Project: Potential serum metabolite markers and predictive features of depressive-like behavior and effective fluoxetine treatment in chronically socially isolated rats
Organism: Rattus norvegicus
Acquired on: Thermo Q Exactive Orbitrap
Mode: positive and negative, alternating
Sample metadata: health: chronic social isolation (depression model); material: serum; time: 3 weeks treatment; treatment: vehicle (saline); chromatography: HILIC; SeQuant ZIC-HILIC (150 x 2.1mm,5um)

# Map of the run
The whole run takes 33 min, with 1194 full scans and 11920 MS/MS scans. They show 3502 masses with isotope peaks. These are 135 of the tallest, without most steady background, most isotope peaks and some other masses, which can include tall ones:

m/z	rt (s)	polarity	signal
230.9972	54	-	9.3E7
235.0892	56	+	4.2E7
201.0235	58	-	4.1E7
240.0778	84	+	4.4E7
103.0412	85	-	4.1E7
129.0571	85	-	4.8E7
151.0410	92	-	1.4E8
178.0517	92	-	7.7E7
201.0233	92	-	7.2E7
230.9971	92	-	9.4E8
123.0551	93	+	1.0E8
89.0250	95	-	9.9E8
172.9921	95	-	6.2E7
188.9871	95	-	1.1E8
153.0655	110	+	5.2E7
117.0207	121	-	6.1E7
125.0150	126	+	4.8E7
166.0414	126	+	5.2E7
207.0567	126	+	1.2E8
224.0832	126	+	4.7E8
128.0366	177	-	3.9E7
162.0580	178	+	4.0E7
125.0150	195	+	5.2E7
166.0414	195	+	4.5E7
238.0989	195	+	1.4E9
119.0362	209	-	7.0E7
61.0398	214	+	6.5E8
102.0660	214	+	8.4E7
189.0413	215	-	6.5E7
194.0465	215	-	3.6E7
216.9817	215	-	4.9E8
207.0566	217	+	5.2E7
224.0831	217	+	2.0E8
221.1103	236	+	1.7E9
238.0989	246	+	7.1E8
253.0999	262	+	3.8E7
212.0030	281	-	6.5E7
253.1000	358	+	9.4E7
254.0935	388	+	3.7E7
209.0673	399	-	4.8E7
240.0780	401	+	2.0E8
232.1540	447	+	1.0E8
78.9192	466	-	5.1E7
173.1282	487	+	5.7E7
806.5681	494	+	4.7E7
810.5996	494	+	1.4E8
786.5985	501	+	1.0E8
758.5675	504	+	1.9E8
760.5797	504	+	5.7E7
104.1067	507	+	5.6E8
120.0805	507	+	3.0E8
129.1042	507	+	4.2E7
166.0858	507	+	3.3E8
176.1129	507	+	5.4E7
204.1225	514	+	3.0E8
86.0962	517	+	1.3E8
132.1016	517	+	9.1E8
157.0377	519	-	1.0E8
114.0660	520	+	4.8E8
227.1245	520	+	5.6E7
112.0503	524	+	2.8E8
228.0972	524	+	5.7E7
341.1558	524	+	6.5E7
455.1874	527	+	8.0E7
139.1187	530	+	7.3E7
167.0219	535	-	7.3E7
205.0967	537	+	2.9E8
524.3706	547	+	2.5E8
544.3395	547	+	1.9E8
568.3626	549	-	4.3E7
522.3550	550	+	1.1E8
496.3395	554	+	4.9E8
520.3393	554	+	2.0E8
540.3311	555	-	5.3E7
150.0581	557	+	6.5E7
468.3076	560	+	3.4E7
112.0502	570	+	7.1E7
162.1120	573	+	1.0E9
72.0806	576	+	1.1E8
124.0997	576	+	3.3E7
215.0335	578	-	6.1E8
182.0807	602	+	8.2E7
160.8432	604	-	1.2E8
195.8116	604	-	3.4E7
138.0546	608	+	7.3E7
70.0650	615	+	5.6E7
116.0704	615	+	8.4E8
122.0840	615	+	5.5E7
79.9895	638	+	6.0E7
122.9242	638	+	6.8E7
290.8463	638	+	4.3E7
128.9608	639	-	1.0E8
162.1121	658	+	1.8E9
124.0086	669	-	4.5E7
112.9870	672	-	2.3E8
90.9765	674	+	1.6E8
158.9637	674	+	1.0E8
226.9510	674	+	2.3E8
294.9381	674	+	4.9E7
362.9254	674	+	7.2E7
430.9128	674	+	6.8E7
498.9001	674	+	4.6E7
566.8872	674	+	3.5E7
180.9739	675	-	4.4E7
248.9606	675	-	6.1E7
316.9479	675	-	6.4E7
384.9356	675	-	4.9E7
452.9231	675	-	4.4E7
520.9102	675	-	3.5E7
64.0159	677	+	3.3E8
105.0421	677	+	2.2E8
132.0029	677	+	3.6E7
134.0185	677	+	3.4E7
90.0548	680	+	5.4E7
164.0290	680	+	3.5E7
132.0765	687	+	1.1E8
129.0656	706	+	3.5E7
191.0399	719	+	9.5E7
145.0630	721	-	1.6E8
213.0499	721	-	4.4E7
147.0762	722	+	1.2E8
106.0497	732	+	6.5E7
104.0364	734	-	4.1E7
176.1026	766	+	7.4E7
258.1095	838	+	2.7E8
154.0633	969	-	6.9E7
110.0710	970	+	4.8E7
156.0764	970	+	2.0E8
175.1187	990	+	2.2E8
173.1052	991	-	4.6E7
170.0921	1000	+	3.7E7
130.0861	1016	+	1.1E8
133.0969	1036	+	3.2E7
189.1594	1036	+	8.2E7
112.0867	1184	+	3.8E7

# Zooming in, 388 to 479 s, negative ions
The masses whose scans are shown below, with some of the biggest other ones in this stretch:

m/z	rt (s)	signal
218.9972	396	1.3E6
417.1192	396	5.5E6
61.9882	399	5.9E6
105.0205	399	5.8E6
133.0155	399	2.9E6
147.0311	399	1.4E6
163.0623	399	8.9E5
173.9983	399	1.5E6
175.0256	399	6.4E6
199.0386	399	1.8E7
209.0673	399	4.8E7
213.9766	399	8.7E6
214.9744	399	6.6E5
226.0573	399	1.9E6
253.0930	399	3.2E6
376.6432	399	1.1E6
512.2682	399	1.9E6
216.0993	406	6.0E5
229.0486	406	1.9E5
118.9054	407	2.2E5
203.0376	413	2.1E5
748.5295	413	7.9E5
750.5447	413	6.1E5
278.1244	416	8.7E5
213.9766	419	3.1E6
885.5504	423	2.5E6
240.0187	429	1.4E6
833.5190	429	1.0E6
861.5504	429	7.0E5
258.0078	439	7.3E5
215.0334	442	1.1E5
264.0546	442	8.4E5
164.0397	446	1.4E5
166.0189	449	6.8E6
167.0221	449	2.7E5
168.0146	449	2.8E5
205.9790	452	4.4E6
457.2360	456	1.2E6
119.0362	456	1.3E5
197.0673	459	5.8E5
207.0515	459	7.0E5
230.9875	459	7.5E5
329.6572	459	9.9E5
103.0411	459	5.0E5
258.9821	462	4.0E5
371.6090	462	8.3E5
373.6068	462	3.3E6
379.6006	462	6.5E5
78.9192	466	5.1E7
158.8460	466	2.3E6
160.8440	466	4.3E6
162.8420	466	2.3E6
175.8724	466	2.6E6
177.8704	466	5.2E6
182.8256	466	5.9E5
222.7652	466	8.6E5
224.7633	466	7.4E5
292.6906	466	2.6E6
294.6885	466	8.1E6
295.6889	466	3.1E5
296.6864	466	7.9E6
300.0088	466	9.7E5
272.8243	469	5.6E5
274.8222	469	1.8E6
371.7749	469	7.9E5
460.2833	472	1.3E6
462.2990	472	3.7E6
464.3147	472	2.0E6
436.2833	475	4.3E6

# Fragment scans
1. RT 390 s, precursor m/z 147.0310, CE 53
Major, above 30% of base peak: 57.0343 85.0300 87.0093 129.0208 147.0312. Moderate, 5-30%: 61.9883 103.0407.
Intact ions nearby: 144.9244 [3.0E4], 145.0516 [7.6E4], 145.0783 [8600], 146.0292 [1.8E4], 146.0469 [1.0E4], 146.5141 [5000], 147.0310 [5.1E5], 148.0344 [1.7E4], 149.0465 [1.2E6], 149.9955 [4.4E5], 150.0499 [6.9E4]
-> Composition C5H7O5-; not identified further.
Peak assignments:
57.0343 C3H5O- (loss of C2H2O4)
85.0300 C4H5O2- (loss of CH2O3)
87.0093 C3H3O3- (loss of C2H4O2)
103.0407 C4H7O3- (loss of CO2)
147.0312 C5H7O5- (precursor)

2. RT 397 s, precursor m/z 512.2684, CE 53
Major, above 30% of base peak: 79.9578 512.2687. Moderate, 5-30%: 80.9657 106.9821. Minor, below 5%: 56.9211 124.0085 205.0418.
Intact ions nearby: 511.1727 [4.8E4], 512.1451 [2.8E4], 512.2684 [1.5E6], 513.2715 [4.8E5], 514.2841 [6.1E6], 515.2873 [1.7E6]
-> Ion C26H42NO7S-, likely [M-H]- of C26H43NO7S; structure open. Class: Steroids and steroid derivatives.
Chance of each structure for C26H43NO7S [M-H]-:
CC(C=CC(=O)NCCS(=O)(=O)O)C1CCC2C3C(O)C(O)C4CC(O)CCC4(C)C3CCC12C 9%
CC(CCC(=O)NCCS(=O)(=O)O)C1CCC2C3C(O)C=C4CC(O)CCC4(C)C3CC(O)C12C (in silico) 4%
none of these 87%
Peak assignments:
80.9657 HO3S-
106.9821 C2H3O3S-
124.0085 C2H6NO3S-
512.2687 C26H42NO7S- (precursor)

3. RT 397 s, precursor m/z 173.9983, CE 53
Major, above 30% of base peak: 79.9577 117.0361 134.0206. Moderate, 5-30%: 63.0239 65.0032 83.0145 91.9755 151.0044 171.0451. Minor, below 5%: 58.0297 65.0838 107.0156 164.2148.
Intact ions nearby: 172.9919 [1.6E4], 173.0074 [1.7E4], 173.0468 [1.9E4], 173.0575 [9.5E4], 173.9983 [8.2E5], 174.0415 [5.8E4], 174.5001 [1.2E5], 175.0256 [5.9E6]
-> Likely multiply charged ion. This ion alone may not settle the call.

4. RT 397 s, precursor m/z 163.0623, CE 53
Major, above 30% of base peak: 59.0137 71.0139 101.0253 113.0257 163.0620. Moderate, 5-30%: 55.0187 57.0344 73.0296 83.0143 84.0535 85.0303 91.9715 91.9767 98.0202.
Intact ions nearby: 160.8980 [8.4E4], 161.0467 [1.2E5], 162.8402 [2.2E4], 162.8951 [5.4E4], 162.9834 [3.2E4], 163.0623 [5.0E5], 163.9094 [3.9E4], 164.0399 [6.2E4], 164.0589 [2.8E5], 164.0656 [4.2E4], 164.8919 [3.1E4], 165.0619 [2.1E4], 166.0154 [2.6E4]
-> Composition C6H11O5-; not identified further.
Peak assignments:
55.0187 C3H3O-
57.0344 C3H5O-
59.0137 C2H3O2-
71.0139 C3H3O2- (loss of C3H8O3)
73.0296 C3H5O2- (loss of C3H6O3)
83.0143 C4H3O2-
85.0303 C4H5O2- (loss of C2H6O3)
101.0253 C4H5O3- (loss of C2H6O2)
113.0257 C5H5O3-
163.0620 C6H11O5- (precursor)

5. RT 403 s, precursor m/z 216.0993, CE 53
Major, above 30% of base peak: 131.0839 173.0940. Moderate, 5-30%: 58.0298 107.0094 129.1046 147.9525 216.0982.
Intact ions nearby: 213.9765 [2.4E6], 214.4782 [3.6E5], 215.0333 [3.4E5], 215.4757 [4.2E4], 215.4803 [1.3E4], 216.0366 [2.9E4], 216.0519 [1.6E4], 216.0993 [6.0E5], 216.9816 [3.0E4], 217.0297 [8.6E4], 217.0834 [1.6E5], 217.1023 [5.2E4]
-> Best structure, with high confidence: Acetylcitrulline, CC(=O)NC(CCCNC(N)=O)C(=O)O (C8H15N3O4, [M-H]-). Class: Carboxylic acids and derivatives.
Chance of each structure for C8H15N3O4 [M-H]-:
Acetylcitrulline, CC(=O)NC(CCCNC(N)=O)C(=O)O 95%
none of these 5%
Peak assignments:
58.0298 C2H4NO-
129.1046 C6H13N2O- (loss of C2HNO3)
131.0839 C5H11N2O2- (loss of C3H3NO2)
173.0940 C7H13N2O3- (loss of HNCO)
216.0982 C8H14N3O4- (precursor)

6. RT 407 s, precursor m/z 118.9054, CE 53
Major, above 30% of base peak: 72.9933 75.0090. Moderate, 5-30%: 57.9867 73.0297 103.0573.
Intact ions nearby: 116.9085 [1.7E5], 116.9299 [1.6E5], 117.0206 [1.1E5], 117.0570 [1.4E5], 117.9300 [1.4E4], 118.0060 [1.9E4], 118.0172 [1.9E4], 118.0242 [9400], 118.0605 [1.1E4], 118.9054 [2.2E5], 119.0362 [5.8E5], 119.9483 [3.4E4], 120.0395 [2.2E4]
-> Unknown. The spectrum may be mixed.

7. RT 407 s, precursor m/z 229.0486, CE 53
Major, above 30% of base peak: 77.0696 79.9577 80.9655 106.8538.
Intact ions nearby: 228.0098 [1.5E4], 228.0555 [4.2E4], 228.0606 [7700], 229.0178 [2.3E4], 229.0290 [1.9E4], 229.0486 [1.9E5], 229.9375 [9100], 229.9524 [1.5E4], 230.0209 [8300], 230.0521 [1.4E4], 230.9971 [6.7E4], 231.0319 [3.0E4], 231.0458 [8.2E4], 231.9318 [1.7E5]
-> Likely inorganic or metal-containing ion.

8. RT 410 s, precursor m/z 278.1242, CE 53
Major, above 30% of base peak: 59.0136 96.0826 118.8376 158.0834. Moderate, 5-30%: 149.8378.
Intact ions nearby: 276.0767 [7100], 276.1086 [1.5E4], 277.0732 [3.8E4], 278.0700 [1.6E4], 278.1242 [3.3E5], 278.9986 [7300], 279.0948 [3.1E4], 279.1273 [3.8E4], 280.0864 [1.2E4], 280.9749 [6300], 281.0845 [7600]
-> Composition C11H20NO7-; not identified further.
Chance of each structure for C11H21NO7 [M-H]-:
CC(C)C(NCC(=O)C(O)C(O)C(O)CO)C(=O)O 47%
N-(1-deoxy-fructopyranos-1-yl)-valine betaine, CC(C)C(NCC1(O)OCC(O)C(O)C1O)C(=O)O 14%
O=CCOCCCNC1C(O)OC(CO)C(O)C1O 4%
none of these 35%
Peak assignments:
59.0136 C2H3O2-
96.0826 C6H10N-
158.0834 C7H12NO3-

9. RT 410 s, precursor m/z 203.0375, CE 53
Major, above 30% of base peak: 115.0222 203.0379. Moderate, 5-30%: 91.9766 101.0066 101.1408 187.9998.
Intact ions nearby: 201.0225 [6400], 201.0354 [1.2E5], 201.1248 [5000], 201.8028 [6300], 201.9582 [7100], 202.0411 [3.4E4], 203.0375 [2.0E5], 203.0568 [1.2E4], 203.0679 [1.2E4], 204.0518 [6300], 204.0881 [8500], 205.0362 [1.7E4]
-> Tentative formulas, best first: C8H11O4S- 0.37.

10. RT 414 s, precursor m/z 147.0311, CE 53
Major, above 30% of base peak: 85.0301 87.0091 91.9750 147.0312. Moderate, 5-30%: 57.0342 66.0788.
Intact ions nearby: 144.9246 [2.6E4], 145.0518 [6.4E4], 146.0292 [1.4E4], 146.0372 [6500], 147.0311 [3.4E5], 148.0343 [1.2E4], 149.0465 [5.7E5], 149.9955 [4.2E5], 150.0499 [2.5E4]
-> Composition C5H7O5-; not identified further.
Peak assignments:
57.0342 C3H5O- (loss of C2H2O4)
85.0301 C4H5O2- (loss of CH2O3)
87.0091 C3H3O3- (loss of C2H4O2)
147.0312 C5H7O5- (precursor)

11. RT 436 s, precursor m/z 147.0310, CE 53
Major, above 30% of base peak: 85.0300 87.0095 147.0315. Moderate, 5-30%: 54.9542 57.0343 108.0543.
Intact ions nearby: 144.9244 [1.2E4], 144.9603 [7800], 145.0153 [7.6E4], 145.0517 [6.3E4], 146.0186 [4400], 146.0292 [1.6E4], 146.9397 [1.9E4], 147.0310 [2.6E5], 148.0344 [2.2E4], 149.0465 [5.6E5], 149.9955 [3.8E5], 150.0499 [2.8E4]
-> Composition C5H7O5-; not identified further.
Peak assignments:
57.0343 C3H5O- (loss of C2H2O4)
85.0300 C4H5O2- (loss of CH2O3)
87.0095 C3H3O3- (loss of C2H4O2)
147.0315 C5H7O5- (precursor)

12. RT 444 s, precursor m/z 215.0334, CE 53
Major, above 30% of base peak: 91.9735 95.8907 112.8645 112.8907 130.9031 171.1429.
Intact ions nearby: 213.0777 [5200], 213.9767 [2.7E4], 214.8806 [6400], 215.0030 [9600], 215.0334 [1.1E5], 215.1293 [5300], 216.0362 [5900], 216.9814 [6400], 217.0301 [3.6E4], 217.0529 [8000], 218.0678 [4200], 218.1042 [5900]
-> Likely inorganic or metal-containing ion.

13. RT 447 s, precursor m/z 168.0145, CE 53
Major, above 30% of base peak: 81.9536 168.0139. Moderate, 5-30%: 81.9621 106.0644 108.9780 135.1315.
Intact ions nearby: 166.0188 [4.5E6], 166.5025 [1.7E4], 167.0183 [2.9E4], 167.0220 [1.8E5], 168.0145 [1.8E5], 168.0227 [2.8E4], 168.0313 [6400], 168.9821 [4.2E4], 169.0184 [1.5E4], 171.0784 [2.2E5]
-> Likely inorganic or metal-containing ion.

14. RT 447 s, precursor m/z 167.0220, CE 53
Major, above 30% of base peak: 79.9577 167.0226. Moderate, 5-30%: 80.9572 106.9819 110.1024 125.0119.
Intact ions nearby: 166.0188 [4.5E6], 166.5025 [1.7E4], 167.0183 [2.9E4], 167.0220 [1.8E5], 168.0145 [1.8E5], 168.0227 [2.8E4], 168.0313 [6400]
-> Likely inorganic or metal-containing ion.

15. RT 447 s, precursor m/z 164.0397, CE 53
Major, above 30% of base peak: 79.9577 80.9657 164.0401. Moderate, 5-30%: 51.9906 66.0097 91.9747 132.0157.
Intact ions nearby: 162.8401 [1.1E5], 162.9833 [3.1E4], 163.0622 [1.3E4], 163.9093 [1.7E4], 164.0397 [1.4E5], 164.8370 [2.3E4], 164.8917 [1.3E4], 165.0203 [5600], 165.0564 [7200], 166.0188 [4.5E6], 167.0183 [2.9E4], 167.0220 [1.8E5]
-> Ion formula probably C5H10NO3S-.
Peak assignments:
80.9657 HO3S- (loss of C5H9N)
164.0401 C5H10NO3S- (precursor)

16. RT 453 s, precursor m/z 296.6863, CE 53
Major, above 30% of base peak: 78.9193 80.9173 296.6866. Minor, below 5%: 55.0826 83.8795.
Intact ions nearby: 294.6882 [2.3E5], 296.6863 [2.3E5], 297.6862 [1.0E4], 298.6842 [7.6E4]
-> Likely inorganic or metal-containing ion.

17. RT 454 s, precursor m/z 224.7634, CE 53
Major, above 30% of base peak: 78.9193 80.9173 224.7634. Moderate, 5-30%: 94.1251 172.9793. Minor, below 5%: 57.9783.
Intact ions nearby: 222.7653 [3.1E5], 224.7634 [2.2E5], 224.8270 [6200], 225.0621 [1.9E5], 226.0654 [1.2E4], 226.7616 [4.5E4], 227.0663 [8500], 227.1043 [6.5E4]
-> Likely inorganic or metal-containing ion.

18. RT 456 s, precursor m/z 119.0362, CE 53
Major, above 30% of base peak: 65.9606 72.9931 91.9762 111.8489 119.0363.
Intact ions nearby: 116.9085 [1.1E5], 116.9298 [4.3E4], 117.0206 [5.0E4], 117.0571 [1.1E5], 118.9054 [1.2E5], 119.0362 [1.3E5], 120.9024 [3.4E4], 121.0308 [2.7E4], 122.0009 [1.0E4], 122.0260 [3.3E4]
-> Ion formula probably C5H3N4-. Some main peaks are unassigned, so the spectrum may be mixed.

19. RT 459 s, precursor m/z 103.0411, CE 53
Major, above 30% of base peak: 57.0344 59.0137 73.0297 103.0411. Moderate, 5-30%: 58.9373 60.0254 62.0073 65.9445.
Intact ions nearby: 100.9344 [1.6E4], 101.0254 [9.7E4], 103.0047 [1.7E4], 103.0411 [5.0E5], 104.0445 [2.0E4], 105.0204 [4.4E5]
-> No annotation.

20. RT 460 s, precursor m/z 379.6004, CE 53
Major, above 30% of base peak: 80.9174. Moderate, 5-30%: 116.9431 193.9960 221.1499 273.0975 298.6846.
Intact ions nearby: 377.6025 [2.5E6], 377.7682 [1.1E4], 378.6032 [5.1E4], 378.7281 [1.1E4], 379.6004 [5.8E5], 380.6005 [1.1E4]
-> Likely inorganic or metal-containing ion.

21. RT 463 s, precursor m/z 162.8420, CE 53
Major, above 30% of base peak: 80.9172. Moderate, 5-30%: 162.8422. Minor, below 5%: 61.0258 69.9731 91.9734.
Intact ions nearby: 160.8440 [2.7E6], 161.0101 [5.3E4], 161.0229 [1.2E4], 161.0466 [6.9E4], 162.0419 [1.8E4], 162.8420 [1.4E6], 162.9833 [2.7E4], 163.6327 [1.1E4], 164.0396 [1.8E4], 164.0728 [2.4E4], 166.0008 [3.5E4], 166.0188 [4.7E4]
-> Likely inorganic or metal-containing ion.

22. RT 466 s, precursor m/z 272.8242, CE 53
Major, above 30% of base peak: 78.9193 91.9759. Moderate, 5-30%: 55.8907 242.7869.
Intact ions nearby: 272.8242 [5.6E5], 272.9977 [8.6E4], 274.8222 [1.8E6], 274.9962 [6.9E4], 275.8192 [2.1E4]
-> Likely inorganic or metal-containing ion.

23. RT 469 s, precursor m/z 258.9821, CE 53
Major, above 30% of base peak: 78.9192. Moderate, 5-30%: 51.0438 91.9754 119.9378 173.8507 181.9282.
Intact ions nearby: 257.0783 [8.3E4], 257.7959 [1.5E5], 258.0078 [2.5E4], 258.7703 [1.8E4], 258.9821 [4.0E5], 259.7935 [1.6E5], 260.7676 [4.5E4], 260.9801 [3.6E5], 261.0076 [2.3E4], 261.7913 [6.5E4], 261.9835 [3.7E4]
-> Likely inorganic or metal-containing ion.

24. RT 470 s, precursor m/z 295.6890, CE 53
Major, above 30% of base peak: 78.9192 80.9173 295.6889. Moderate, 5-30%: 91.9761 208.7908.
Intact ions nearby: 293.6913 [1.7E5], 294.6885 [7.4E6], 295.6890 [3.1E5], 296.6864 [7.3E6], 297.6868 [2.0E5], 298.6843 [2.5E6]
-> Likely inorganic or metal-containing ion.

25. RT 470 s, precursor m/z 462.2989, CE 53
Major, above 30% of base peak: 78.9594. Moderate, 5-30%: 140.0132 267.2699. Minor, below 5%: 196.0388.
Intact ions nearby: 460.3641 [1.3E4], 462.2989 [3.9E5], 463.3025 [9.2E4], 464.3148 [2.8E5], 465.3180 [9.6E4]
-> Likely the lipid LPE O-18:2 (C23H46NO6P, [M-H]-).
Peak assignments:
78.9594 O3P-
140.0132 C2H7NO4P-
267.2699 C18H35O-

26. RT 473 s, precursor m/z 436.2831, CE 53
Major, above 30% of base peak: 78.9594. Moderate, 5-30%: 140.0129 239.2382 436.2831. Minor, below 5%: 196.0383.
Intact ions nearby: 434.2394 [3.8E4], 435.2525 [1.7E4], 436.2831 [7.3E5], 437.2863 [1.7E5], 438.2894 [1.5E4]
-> Ion C21H43NO6P-, likely [M-H]- of C21H44NO6P; structure open.
Peak assignments:
78.9594 O3P-
140.0129 C2H7NO4P-
239.2382 C16H31O-
436.2831 C21H43NO6P- (precursor)

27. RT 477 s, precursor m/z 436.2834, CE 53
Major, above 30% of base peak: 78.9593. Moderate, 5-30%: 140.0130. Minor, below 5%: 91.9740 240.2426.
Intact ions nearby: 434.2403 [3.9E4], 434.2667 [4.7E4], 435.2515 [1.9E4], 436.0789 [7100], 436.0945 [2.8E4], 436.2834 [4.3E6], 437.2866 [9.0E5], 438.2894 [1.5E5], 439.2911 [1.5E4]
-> Ion C21H43NO6P-, likely [M-H]- of C21H44NO6P; structure open.
Peak assignments:
78.9593 O3P-
140.0130 C2H7NO4P-

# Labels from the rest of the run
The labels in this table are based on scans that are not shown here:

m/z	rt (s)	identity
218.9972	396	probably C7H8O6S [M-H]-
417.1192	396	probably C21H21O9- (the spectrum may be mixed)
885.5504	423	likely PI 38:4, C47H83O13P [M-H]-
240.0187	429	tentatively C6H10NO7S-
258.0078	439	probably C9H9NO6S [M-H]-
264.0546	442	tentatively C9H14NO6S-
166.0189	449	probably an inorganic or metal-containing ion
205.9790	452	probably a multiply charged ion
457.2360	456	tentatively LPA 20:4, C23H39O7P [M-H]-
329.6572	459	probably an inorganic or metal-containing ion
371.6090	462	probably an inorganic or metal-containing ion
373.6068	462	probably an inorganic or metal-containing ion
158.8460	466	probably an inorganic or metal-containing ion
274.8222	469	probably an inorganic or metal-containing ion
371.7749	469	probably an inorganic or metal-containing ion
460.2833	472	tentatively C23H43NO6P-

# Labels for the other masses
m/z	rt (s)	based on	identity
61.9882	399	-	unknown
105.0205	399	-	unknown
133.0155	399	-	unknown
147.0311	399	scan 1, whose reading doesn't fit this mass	unknown
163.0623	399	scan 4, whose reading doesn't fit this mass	unknown
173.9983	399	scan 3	probably a multiply charged ion
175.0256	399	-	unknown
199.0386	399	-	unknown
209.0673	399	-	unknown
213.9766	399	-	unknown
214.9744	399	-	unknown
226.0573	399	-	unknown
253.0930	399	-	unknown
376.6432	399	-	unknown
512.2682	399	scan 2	probably C26H43NO7S [M-H]-
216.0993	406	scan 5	Acetylcitrulline, C8H15N3O4 [M-H]-
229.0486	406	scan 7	probably an inorganic or metal-containing ion
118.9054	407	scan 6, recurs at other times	unknown (perhaps background, or a peak's tail)
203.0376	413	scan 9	unknown
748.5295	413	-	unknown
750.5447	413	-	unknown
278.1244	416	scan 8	C11H20NO7-
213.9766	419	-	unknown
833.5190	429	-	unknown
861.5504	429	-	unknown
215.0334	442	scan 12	probably an inorganic or metal-containing ion
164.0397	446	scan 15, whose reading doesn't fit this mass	unknown
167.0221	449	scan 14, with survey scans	probably an isotope peak of 166.0189
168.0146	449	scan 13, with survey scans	probably an isotope peak of 166.0189
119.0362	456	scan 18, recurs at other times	tentatively C5H3N4- (the spectrum may be mixed) (perhaps background, or a peak's tail)
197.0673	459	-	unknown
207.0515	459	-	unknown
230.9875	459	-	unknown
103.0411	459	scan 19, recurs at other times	unknown (perhaps background, or a peak's tail)
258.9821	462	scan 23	probably an inorganic or metal-containing ion
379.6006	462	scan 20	probably an inorganic or metal-containing ion
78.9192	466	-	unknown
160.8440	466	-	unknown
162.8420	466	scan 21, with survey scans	probably an isotope peak of 160.8440
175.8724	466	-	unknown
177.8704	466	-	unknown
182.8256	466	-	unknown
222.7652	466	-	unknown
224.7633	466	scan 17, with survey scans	probably an isotope peak of 222.7652
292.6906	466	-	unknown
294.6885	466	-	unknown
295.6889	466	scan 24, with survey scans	probably an isotope peak of 292.6906
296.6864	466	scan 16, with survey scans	probably an isotope peak of 294.6885
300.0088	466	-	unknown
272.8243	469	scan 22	probably an inorganic or metal-containing ion
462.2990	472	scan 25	likely LPE O-18:2, C23H46NO6P [M-H]-
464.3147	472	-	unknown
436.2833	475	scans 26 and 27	probably C21H44NO6P [M-H]-